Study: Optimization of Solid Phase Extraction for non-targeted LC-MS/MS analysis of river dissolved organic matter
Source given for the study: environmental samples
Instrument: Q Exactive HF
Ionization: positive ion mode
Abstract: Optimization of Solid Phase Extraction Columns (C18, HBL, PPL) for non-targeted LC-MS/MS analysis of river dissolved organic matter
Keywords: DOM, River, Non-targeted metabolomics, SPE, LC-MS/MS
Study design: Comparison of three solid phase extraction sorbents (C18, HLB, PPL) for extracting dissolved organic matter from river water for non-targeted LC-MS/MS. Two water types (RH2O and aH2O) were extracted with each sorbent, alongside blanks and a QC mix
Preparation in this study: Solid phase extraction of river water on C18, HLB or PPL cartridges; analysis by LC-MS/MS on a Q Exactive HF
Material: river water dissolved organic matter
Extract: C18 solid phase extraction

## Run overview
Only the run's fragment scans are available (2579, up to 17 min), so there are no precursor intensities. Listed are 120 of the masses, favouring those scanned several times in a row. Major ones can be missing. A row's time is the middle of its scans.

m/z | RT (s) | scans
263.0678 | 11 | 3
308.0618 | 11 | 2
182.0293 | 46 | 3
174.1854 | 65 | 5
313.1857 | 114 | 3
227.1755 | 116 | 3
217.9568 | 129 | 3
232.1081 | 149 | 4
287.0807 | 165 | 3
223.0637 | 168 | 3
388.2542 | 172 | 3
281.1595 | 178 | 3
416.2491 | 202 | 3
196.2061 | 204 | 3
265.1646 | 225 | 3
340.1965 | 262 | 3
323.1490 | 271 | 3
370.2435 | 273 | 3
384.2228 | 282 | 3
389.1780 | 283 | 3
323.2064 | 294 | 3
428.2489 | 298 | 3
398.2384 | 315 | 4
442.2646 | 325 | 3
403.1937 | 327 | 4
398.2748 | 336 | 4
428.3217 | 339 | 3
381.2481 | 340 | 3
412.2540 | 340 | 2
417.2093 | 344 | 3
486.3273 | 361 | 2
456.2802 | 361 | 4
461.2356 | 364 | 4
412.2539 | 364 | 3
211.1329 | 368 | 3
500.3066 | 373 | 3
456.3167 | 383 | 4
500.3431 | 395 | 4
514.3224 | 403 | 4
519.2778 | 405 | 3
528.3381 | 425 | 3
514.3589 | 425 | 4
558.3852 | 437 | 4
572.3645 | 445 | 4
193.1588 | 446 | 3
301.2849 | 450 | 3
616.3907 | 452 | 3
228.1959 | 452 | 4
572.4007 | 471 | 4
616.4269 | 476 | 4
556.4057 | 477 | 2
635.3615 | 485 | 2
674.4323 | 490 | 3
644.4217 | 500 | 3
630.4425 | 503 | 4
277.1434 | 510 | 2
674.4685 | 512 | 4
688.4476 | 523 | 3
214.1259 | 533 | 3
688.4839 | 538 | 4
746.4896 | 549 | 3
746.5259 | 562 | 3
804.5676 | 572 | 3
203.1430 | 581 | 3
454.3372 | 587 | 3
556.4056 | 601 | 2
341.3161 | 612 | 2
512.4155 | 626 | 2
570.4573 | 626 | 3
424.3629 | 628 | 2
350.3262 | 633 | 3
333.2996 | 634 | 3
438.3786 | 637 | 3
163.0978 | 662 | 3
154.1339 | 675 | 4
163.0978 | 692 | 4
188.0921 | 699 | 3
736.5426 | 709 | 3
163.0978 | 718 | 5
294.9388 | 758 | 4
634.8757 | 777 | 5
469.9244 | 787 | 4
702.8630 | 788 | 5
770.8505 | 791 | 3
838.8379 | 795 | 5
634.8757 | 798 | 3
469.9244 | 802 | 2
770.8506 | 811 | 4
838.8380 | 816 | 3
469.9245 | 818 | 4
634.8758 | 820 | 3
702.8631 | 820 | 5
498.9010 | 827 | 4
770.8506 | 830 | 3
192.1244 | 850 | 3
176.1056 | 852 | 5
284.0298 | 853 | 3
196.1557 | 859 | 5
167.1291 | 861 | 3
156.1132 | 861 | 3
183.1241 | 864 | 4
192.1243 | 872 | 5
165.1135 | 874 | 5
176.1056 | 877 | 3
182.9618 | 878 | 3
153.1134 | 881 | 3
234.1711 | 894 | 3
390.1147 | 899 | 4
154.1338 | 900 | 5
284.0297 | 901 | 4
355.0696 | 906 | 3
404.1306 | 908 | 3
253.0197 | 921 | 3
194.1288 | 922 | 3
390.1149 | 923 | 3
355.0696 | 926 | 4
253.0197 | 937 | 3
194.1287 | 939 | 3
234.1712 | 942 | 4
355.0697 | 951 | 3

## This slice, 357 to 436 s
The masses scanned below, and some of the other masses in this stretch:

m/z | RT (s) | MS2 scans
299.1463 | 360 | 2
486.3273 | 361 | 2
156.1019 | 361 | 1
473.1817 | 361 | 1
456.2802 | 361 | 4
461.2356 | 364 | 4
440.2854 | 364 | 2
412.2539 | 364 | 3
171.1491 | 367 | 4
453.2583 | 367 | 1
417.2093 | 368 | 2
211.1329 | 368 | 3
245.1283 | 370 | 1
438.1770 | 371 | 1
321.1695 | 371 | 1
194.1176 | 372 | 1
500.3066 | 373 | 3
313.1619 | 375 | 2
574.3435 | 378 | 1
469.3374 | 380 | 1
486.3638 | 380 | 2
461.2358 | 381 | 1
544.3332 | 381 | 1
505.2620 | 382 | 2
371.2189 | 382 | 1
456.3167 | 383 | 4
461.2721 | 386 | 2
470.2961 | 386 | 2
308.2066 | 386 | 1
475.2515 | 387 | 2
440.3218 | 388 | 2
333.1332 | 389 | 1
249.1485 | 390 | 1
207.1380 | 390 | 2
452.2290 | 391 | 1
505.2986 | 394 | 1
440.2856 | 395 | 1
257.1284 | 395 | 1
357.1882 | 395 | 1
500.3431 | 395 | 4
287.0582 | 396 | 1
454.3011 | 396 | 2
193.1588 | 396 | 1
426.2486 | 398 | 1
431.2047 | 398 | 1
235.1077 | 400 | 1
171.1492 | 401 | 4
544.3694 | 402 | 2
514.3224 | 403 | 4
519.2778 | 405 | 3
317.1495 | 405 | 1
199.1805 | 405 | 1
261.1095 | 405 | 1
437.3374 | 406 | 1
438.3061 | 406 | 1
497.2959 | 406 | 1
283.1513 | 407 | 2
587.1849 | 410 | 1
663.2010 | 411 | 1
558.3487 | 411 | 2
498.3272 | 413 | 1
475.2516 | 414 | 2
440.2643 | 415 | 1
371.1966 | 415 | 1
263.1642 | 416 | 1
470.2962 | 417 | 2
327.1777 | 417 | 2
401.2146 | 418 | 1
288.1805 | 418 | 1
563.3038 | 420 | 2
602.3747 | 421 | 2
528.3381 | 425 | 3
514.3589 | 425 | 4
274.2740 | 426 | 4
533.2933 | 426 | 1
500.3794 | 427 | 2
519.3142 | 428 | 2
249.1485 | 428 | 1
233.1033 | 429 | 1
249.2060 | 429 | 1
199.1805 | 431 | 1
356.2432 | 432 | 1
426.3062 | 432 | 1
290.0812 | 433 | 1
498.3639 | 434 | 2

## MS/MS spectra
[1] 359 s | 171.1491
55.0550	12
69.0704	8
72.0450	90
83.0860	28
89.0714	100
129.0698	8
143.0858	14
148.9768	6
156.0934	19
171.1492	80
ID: Ion C9H19N2O+, likely [M+H]+ of C9H18N2O; structure open.
Chance of each structure for C9H18N2O [M+H]+:
- 3-Cyclohexyl-1,1-dimethylurea, CN(C)C(=O)NC1CCCCC1 (0.37)
- other (0.63)
Assigned peaks:
- 55.0550 C4H7+
- 69.0704 C5H9+
- 72.0450 C3H6NO+ (loss of C6H13N)
- 83.0860 C6H11+ (loss of C3H8N2O)
- 89.0714 C3H9N2O+ (loss of C6H10)
- 171.1492 precursor

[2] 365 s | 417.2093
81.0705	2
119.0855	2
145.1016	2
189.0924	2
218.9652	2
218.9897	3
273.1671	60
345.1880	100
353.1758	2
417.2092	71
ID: Ion C18H34NaO9+, likely [M+Na]+ of C18H34O9; structure open.
Chance of each structure for C18H34O9 [M+Na]+:
- O=C(O)CCOCCCOCCCOCCCOCCCOCCC(=O)O (in silico) (0.15)
- C=CCOCCOCCOCCOCCOCCOCCOCCC(=O)O (0.08)
- other (0.77)
Assigned peaks:
- 273.1671 C12H26NaO5+
- 345.1880 C15H30NaO7+ (loss of C3H4O2)
- 417.2092 precursor

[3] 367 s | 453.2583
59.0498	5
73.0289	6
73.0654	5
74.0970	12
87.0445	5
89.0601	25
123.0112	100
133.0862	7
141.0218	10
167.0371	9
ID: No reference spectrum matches. No confident formula. Low-mass fragments fit 133.0862 C6H13O3+, 89.0601 C4H9O2+, 87.0445 C4H7O2+. Often a marker: 89.0601 (polyethylene glycol unit); isomers are possible.

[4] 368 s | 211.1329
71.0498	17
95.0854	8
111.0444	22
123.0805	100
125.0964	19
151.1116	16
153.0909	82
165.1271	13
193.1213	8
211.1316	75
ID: Ion formula C12H19O3+; adduct and structure open.
Assigned peaks:
- 71.0498 C4H7O+
- 95.0854 C7H11+
- 111.0444 C6H7O2+
- 123.0805 C8H11O+ (loss of C4H8O2)
- 125.0964 C8H13O+ (loss of C4H6O2)
- 151.1116 C10H15O+ (loss of C2H4O2)
- 153.0909 C9H13O2+ (loss of C3H6O)
- 165.1271 C11H17O+ (loss of CH2O2)
- 211.1316 precursor

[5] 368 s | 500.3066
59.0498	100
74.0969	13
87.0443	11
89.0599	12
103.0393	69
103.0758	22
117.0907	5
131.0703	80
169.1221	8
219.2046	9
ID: Ion C22H46NO11+, likely [M+NH4]+ of C22H42O11; structure open. Class: Carboxylic acids and derivatives.
Assigned peaks:
- 59.0498 C3H7O+
- 87.0443 C4H7O2+
- 89.0599 C4H9O2+
- 103.0393 C4H7O3+
- 103.0758 C5H11O2+
- 117.0907 C6H13O2+
- 131.0703 C6H11O3+
- 169.1221 C10H17O2+

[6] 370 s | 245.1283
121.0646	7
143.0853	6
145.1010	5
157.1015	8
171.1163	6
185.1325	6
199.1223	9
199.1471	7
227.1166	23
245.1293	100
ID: Best ion formula, uncertain: C14H17N2O2+.
Assigned peaks:
- 121.0646 C8H9O+
- 143.0853 C11H11+
- 145.1010 C11H13+
- 157.1015 C12H13+ (loss of C2H4N2O2)
- 171.1163 C13H15+ (loss of CH2N2O2)
- 199.1223 C13H15N2+ (loss of CH2O2)
- 245.1293 precursor

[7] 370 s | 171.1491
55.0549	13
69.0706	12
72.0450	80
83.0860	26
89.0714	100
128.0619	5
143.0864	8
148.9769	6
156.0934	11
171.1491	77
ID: Ion C9H19N2O+, likely [M+H]+ of C9H18N2O; structure open.
Chance of each structure for C9H18N2O [M+H]+:
- 3-Cyclohexyl-1,1-dimethylurea, CN(C)C(=O)NC1CCCCC1 (0.37)
- other (0.63)
Assigned peaks:
- 55.0549 C4H7+
- 69.0706 C5H9+
- 72.0450 C3H6NO+ (loss of C6H13N)
- 83.0860 C6H11+ (loss of C3H8N2O)
- 89.0714 C3H9N2O+ (loss of C6H10)
- 171.1491 precursor

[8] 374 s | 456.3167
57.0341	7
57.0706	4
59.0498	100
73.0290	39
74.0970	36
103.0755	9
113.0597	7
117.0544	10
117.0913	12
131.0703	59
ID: Ion formula C21H46NO9+; adduct and structure open.
Assigned peaks:
- 57.0341 C3H5O+
- 57.0706 C4H9+
- 59.0498 C3H7O+
- 73.0290 C3H5O2+
- 103.0755 C5H11O2+
- 113.0597 C6H9O2+
- 117.0544 C5H9O3+
- 117.0913 C6H13O2+
- 131.0703 C6H11O3+

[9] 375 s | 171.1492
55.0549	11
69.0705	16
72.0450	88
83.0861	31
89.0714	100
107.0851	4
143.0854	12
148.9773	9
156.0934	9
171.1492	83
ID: Ion C9H19N2O+, likely [M+H]+ of C9H18N2O; structure open.
Chance of each structure for C9H18N2O [M+H]+:
- 3-Cyclohexyl-1,1-dimethylurea, CN(C)C(=O)NC1CCCCC1 (0.37)
- other (0.63)
Assigned peaks:
- 55.0549 C4H7+
- 69.0705 C5H9+
- 72.0450 C3H6NO+ (loss of C6H13N)
- 83.0861 C6H11+ (loss of C3H8N2O)
- 89.0714 C3H9N2O+ (loss of C6H10)
- 171.1492 precursor

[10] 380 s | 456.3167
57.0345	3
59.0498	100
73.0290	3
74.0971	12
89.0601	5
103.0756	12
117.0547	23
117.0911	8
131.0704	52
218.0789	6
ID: Ion C21H46NO9+, likely [M+NH4]+ of C21H42O9; structure open.
Chance of each structure for C21H42O9 [M+NH4]+:
- CC(O)COC(C)COC(C)COC(C)COC(C)COC(C)COC(C)C(=O)O (in silico) (0.06)
- CC(O)COC(C)COC(C)COC(C)COC(C)COC(C)COCCC(=O)O (0.04)
- other (0.90)
Assigned peaks:
- 59.0498 C3H7O+
- 89.0601 C4H9O2+
- 103.0756 C5H11O2+
- 117.0547 C5H9O3+
- 117.0911 C6H13O2+
- 131.0704 C6H11O3+

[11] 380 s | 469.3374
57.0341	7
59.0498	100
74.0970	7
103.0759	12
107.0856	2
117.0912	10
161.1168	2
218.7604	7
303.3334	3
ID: Best ion formula, uncertain: C23H49O9+. This ion alone may not settle the call.
Assigned peaks:
- 57.0341 C3H5O+
- 59.0498 C3H7O+
- 103.0759 C5H11O2+
- 117.0912 C6H13O2+

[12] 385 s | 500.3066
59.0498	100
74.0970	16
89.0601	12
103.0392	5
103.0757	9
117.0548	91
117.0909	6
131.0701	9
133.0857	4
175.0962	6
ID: Ion C22H46NO11+, likely [M+NH4]+ of C22H42O11; structure open.
Assigned peaks:
- 59.0498 C3H7O+
- 89.0601 C4H9O2+
- 103.0392 C4H7O3+
- 103.0757 C5H11O2+
- 117.0548 C5H9O3+
- 117.0909 C6H13O2+
- 131.0701 C6H11O3+
- 133.0857 C6H13O3+
- 175.0962 C8H15O4+

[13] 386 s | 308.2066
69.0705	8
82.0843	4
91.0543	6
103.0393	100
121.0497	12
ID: Best ion formula, uncertain: C14H30NO6+.
Chance of each structure for C14H26O6 [M+NH4]+:
- CC(C)(C)OC(=O)COCCOCC(=O)OC(C)(C)C (0.13)
- other (0.87)
Assigned peaks:
- 69.0705 C5H9+
- 91.0543 C7H7+
- 103.0393 C4H7O3+
- 121.0497 C4H9O4+

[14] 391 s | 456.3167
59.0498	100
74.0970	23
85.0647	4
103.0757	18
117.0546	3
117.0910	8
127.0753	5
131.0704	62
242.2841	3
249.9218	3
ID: Ion formula C21H46NO9+; adduct and structure open.
Assigned peaks:
- 59.0498 C3H7O+
- 103.0757 C5H11O2+
- 117.0910 C6H13O2+
- 127.0753 C7H11O2+
- 131.0704 C6H11O3+

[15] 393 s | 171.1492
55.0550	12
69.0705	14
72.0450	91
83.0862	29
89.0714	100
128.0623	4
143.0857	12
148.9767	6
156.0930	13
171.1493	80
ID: Ion C9H19N2O+, likely [M+H]+ of C9H18N2O; structure open.
Chance of each structure for C9H18N2O [M+H]+:
- 3-Cyclohexyl-1,1-dimethylurea, CN(C)C(=O)NC1CCCCC1 (0.37)
- other (0.63)
Assigned peaks:
- 55.0550 C4H7+
- 69.0705 C5H9+
- 72.0450 C3H6NO+ (loss of C6H13N)
- 83.0862 C6H11+ (loss of C3H8N2O)
- 89.0714 C3H9N2O+ (loss of C6H10)
- 171.1493 precursor

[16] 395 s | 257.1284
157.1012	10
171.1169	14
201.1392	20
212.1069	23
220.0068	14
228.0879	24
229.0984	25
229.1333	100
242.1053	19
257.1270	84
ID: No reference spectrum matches. Tentative formulas, best first: C15H17N2O2+ 0.89. Top candidate: [M+H]+ of C15H16N2O2. If C15H17N2O2+: assigned product ions: 229.1333 C14H17N2O+, 212.1069 C14H14NO+, 201.1392 C13H17N2+, 171.1169 C13H15+, 157.1012 C12H13+. Neutral losses: CO to 229.1333, C2H4 to 229.0984, CH3NO to 212.1069.

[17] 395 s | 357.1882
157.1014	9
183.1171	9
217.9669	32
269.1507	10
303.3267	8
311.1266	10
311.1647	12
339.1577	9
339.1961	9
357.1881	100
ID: Best ion formula, uncertain: C16H30NaO7+. This ion alone may not settle the call.

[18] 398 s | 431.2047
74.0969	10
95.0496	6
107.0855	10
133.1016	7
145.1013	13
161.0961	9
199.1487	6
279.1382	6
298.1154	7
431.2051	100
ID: Best ion formula, uncertain: C22H32NaO7+. This ion alone may not settle the call.
Assigned peaks:
- 95.0496 C6H7O+
- 107.0855 C8H11+
- 133.1016 C10H13+
- 145.1013 C11H13+
- 161.0961 C11H13O+
- 199.1487 C15H19+
- 279.1382 C19H19O2+
- 431.2051 precursor

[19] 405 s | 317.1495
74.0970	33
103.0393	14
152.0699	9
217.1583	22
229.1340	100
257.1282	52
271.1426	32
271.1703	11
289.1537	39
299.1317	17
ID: Best ion formula, uncertain: C17H21N2O4+.
Assigned peaks:
- 74.0970 C4H12N+
- 103.0393 C4H7O3+
- 152.0699 C8H10NO2+
- 217.1583 C15H21O+ (loss of C2N2O3)
- 229.1340 C14H17N2O+ (loss of C3H4O3)
- 257.1282 C15H17N2O2+ (loss of C2H4O2)

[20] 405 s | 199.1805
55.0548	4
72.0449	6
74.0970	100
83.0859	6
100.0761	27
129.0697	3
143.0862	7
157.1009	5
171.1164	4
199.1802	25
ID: Ion C11H23N2O+, likely [M+H]+ of C11H22N2O; structure open.
Chance of each structure for C11H22N2O [M+H]+:
- 3-cyclohexyl-1,1-diethylurea, CCN(CC)C(=O)NC1CCCCC1 (0.20)
- other (0.80)
Assigned peaks:
- 72.0449 C3H6NO+
- 74.0970 C4H12N+
- 83.0859 C6H11+
- 100.0761 C5H10NO+ (loss of C6H13N)
- 199.1802 precursor

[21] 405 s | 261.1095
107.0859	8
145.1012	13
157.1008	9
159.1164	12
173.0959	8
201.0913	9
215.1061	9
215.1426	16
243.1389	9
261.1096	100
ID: Ion C13H18NaO4+, likely [M+Na]+ of C13H18O4; structure open.
Assigned peaks:
- 107.0859 C8H11+
- 145.1012 C11H13+
- 157.1008 C12H13+
- 159.1164 C12H15+
- 173.0959 C12H13O+
- 201.0913 C13H13O2+
- 261.1096 precursor

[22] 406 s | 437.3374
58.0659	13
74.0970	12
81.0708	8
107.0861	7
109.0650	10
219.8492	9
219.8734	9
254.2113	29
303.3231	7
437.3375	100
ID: [M+H]+ of C25H44N2O4; a weak lead is CC1(C)CC2(CC(C)(C)N1)OC1(CCCCCCCCCCC1)N(CCC(=O)O)C2=O or something close to it. A better scan would help confirm this.
Chance of each structure for C25H44N2O4 [M+H]+:
- CC1(C)CC2(CC(C)(C)N1)OC1(CCCCCCCCCCC1)N(CCC(=O)O)C2=O (0.35)
- other (0.65)
Assigned peaks:
- 58.0659 C3H8N+
- 74.0970 C4H12N+
- 81.0708 C6H9+
- 107.0861 C8H11+
- 109.0650 C7H9O+
- 254.2113 C15H28NO2+
- 437.3375 precursor

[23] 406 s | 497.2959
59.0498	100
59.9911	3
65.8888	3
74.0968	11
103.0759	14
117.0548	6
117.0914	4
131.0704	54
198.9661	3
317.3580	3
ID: Ion C23H45O11+, likely [M+H]+ of C23H44O11; structure open.
Chance of each structure:
- COCCOCCOCCOCCOCCOCCOCCOCCOCCOCCC(=O)OC as [M+H-H2O]+ (0.10)
- C#COCCOCCOCCOCCOCCOCCOCCOCCOCCOCCOC as [M+H]+ (0.04)
- other (0.86)
Assigned peaks:
- 59.0498 C3H7O+
- 103.0759 C5H11O2+
- 117.0548 C5H9O3+
- 131.0704 C6H11O3+

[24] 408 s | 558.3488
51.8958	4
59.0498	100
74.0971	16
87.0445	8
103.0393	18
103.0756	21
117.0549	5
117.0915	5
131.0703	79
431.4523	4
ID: Ion C25H52NO12+, likely [M+NH4]+ of C25H48O12; structure open.
Chance of each structure for C25H48O12 [M+NH4]+:
- CCOC(=O)CCOCCOCCOCCOCCOCCOCCOCCOCC(=O)OC(C)(C)C (0.06)
- CCOC(=O)COCCOCCOCCOCCOCCOCCOCCOCCC(=O)OC(C)(C)C (in silico) (0.05)
- other (0.89)
Assigned peaks:
- 59.0498 C3H7O+
- 87.0445 C4H7O2+
- 103.0393 C4H7O3+
- 103.0756 C5H11O2+
- 117.0549 C5H9O3+
- 117.0915 C6H13O2+
- 131.0703 C6H11O3+

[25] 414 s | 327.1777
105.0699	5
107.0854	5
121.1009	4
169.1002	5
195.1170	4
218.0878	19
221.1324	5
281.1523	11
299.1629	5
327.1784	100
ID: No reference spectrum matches. No confident formula. Low-mass fragments fit 121.1009 C9H13+, 107.0854 C8H11+, 105.0699 C8H9+.

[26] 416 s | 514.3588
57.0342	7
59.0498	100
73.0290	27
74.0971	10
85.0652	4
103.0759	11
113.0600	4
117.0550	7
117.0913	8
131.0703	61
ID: Ion C24H52NO10+, likely [M+NH4]+ of C24H48O10; structure open.
Chance of each structure for C24H48O10 [M+NH4]+:
- CC(O)COC(C)COC(C)COC(C)COC(C)COC(C)COC(C)COC(C)C(=O)O (in silico) (0.16)
- CC(O)COC(C)COC(C)COC(C)C(=O)OC(C)COC(C)COC(C)COC(C)CO (0.08)
- CC(O)COC(C)COC(C)COC(C)COC(C)COC(C)COC(C)COCCC(=O)O (0.04)
- other (0.72)
Assigned peaks:
- 57.0342 C3H5O+
- 59.0498 C3H7O+
- 73.0290 C3H5O2+
- 85.0652 C5H9O+
- 103.0759 C5H11O2+
- 117.0550 C5H9O3+
- 117.0913 C6H13O2+
- 131.0703 C6H11O3+

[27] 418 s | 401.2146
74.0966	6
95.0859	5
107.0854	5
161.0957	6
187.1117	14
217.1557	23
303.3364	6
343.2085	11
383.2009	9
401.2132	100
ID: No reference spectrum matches. No confident formula. Low-mass fragments fit 107.0854 C8H11+, 95.0859 C7H11+, 74.0966 C4H12N+.

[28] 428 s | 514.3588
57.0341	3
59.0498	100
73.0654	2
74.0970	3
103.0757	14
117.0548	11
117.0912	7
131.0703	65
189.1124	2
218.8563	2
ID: Ion C24H52NO10+, likely [M+NH4]+ of C24H48O10; structure open.
Chance of each structure for C24H48O10 [M+NH4]+:
- CC(O)COC(C)COC(C)COC(C)COC(C)COC(C)COC(C)COC(C)C(=O)O (in silico) (0.16)
- CC(O)COC(C)COC(C)COC(C)C(=O)OC(C)COC(C)COC(C)COC(C)CO (0.08)
- CC(O)COC(C)COC(C)COC(C)COC(C)COC(C)COC(C)COCCC(=O)O (0.04)
- other (0.72)
Assigned peaks:
- 59.0498 C3H7O+
- 103.0757 C5H11O2+
- 117.0548 C5H9O3+
- 117.0912 C6H13O2+
- 131.0703 C6H11O3+

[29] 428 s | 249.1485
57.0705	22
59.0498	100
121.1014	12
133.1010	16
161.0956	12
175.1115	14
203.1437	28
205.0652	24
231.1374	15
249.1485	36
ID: Ion C15H21O3+, likely [M+H]+ of C15H20O3; structure open.
Assigned peaks:
- 57.0705 C4H9+
- 59.0498 C3H7O+
- 121.1014 C9H13+
- 133.1010 C10H13+
- 161.0956 C11H13O+ (loss of C4H8O2)
- 175.1115 C12H15O+ (loss of C3H6O2)
- 203.1437 C14H19O+ (loss of CH2O2)
- 231.1374 C15H19O2+ (loss of H2O)
- 249.1485 precursor

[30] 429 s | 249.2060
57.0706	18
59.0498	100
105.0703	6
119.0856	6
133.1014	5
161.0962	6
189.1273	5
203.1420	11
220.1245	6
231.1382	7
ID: Ion C13H29O4+, likely [M+H]+ of C13H28O4; structure open. Class: Organooxygen compounds.
Assigned peaks:
- 57.0706 C4H9+
- 59.0498 C3H7O+
- 105.0703 C8H9+
- 119.0856 C9H11+
- 133.1014 C10H13+

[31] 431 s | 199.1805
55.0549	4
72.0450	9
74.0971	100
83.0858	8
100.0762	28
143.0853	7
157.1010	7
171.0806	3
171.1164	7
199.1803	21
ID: Ion C11H23N2O+, likely [M+H]+ of C11H22N2O; structure open. Class: Organic carbonic acids and derivatives.
Chance of each structure for C11H22N2O [M+H]+:
- 3-cyclohexyl-1,1-diethylurea, CCN(CC)C(=O)NC1CCCCC1 (0.20)
- other (0.80)
Assigned peaks:
- 55.0549 C4H7+
- 72.0450 C3H6NO+
- 74.0971 C4H12N+
- 83.0858 C6H11+
- 100.0762 C5H10NO+ (loss of C6H13N)
- 199.1803 precursor

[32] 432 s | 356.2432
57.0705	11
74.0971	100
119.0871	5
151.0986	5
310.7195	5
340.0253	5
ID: Ion formula C19H34NO5+; adduct and structure open.
Assigned peaks:
- 57.0705 C4H9+

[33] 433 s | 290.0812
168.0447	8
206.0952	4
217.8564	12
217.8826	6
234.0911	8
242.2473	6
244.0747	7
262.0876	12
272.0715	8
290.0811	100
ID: Ion C18H12NO3+, likely [M+H]+ of C18H11NO3; structure open.

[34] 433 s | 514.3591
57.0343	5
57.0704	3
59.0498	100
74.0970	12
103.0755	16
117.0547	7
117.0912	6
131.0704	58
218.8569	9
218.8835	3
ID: Ion C24H52NO10+, likely [M+NH4]+ of C24H48O10; structure open.
Chance of each structure for C24H48O10 [M+NH4]+:
- CC(O)COC(C)COC(C)COC(C)COC(C)COC(C)COC(C)COC(C)C(=O)O (in silico) (0.16)
- CC(O)COC(C)COC(C)COC(C)C(=O)OC(C)COC(C)COC(C)COC(C)CO (0.08)
- CC(O)COC(C)COC(C)COC(C)COC(C)COC(C)COC(C)COCCC(=O)O (0.04)
- other (0.72)
Assigned peaks:
- 57.0343 C3H5O+
- 59.0498 C3H7O+
- 103.0755 C5H11O2+
- 117.0547 C5H9O3+
- 117.0912 C6H13O2+
- 131.0704 C6H11O3+

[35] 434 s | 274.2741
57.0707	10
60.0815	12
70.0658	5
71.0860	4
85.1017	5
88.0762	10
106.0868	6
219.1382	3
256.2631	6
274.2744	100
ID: Ion formula C16H36NO2+; adduct and structure open.
Assigned peaks:
- 57.0707 C4H9+
- 60.0815 C3H10N+
- 70.0658 C4H8N+
- 71.0860 C5H11+
- 85.1017 C6H13+
- 88.0762 C4H10NO+
- 106.0868 C4H12NO2+
- 256.2631 C16H34NO+ (loss of H2O)
- 274.2744 precursor

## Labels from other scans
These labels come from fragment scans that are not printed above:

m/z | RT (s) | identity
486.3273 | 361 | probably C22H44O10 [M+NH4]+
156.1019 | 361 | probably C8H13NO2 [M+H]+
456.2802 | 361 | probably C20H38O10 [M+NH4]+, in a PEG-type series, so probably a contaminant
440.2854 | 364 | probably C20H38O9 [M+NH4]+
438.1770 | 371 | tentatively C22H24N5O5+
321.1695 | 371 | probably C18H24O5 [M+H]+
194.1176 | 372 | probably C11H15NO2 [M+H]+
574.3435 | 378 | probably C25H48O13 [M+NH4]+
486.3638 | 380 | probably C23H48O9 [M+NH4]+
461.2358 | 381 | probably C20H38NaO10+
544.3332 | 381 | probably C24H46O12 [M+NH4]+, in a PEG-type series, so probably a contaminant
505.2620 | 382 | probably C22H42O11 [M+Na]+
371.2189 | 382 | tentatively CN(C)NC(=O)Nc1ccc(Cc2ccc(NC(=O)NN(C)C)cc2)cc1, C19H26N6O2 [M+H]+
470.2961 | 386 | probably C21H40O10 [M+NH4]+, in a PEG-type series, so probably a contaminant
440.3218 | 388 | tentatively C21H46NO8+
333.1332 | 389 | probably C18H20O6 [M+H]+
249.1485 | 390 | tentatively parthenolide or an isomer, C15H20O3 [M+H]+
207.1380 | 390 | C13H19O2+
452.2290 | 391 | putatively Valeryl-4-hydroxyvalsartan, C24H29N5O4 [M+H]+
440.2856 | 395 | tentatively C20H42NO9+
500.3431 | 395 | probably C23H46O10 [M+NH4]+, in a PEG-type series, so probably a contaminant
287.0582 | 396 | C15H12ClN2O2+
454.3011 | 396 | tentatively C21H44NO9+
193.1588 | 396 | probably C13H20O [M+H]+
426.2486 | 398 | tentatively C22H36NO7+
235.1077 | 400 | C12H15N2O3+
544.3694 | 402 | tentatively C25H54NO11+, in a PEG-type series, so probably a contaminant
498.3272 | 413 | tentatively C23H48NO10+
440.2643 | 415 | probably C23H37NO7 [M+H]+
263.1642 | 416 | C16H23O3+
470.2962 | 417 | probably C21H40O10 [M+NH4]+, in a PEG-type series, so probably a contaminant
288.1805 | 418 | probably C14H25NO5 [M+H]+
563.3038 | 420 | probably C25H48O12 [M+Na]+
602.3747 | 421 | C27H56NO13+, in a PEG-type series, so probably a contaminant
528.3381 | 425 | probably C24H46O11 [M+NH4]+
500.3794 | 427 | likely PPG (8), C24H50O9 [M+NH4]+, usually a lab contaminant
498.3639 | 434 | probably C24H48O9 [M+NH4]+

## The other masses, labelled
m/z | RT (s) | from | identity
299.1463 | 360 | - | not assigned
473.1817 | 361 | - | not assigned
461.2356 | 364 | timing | probably [M+Na]+ of the molecule that gives 456.2802 (C20H38O10), in a PEG-type series, so probably a contaminant
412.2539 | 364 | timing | probably [M+NH4]+ of the molecule that gives 417.2093 (C18H34O9)
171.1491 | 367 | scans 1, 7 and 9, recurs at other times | probably C9H18N2O [M+H]+ (perhaps background, or a peak's tail)
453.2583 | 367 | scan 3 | not assigned
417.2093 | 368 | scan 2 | probably C18H34O9 [M+Na]+
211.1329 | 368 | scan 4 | C12H19O3+
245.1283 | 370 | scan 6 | tentatively C14H17N2O2+
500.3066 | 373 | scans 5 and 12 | probably C22H42O11 [M+NH4]+, in a PEG-type series, so probably a contaminant
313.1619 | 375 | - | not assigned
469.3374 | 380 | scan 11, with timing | probably [M+H]+ of the molecule that gives 486.3638 (C23H48O9)
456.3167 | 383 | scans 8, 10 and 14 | probably C21H42O9 [M+NH4]+, in a PEG-type series, so probably a contaminant
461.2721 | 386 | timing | probably [M+Na]+ of the molecule that gives 456.3167 (C21H42O9), in a PEG-type series, so probably a contaminant
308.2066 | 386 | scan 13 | tentatively C14H30NO6+
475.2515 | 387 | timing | probably [M+Na]+ of the molecule that gives 470.2961 (C21H40O10), in a PEG-type series, so probably a contaminant
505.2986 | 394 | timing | probably [M+Na]+ of the molecule that gives 500.3431 (C23H46O10), in a PEG-type series, so probably a contaminant
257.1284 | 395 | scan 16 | not assigned
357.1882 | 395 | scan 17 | tentatively C16H30NaO7+
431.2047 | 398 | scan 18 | tentatively C22H32NaO7+
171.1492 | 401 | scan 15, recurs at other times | probably C9H18N2O [M+H]+ (perhaps background, or a peak's tail)
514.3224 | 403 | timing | probably [M+NH4]+ of the molecule that gives 497.2959 (C23H44O11)
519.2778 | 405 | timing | probably [M+Na]+ of the molecule that gives 497.2959 (C23H44O11)
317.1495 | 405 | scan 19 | tentatively C17H21N2O4+
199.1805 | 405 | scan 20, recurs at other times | probably C11H22N2O [M+H]+ (perhaps background, or a peak's tail)
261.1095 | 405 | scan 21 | probably C13H18O4 [M+Na]+
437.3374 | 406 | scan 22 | tentatively CC1(C)CC2(CC(C)(C)N1)OC1(CCCCCCCCCCC1)N(CCC(=O)O)C2=O or an isomer, C25H44N2O4 [M+H]+
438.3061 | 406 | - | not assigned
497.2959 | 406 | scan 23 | probably C23H44O11 [M+H]+
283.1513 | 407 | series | probably an ethoxylated polymer, one of a series 44.026 Da apart in neutral mass
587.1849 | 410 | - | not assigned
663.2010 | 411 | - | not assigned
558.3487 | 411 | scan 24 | probably C25H48O12 [M+NH4]+, in a PEG-type series, so probably a contaminant
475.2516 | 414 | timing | probably [M+Na]+ of the molecule that gives 470.2962 (C21H40O10), in a PEG-type series, so probably a contaminant
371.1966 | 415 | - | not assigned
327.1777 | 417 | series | probably an ethoxylated polymer, one of a series 44.026 Da apart in neutral mass
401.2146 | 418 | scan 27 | not assigned
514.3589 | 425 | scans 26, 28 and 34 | probably C24H48O10 [M+NH4]+
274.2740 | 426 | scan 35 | C16H36NO2+
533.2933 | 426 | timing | probably [M+Na]+ of the molecule that gives 528.3381 (C24H46O11)
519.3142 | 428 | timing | probably [M+Na]+ of the molecule that gives 514.3589 (C24H48O10)
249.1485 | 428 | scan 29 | probably C15H20O3 [M+H]+
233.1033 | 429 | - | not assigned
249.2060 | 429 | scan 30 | probably C13H28O4 [M+H]+
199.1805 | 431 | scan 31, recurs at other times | probably C11H22N2O [M+H]+ (perhaps background, or a peak's tail)
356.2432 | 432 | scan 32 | C19H34NO5+
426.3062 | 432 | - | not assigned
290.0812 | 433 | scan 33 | probably C18H11NO3 [M+H]+

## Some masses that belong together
- At 361 s, 2 masses probably come from one molecule, C20H38O10, in a PEG-type series, so probably a contaminant: 456.2802 [M+NH4]+ and 461.2356 [M+Na]+.
- At 368 s, 2 masses probably come from one molecule, C18H34O9: 417.2093 [M+Na]+ and 412.2539 [M+NH4]+.
- At 380 s, 2 masses probably come from one molecule, C23H48O9: 486.3638 [M+NH4]+ and 469.3374 [M+H]+.
- At 383 s, 2 masses probably come from one molecule, C21H42O9, in a PEG-type series, so probably a contaminant: 456.3167 [M+NH4]+ and 461.2721 [M+Na]+.
- At 386 s, 2 masses probably come from one molecule, C21H40O10, in a PEG-type series, so probably a contaminant: 470.2961 [M+NH4]+ and 475.2515 [M+Na]+.
- At 395 s, 2 masses probably come from one molecule, C23H46O10, in a PEG-type series, so probably a contaminant: 500.3431 [M+NH4]+ and 505.2986 [M+Na]+.
- At 406 s, 3 masses probably come from one molecule, C23H44O11: 497.2959 [M+H]+, 519.2778 [M+Na]+ and 514.3224 [M+NH4]+.
- At 417 s, 2 masses probably come from one molecule, C21H40O10, in a PEG-type series, so probably a contaminant: 470.2962 [M+NH4]+ and 475.2516 [M+Na]+.
- At 425 s, 2 masses probably come from one molecule, C24H46O11: 528.3381 [M+NH4]+ and 533.2933 [M+Na]+.
- At 425 s, 2 masses probably come from one molecule, C24H48O10: 514.3589 [M+NH4]+ and 519.3142 [M+Na]+.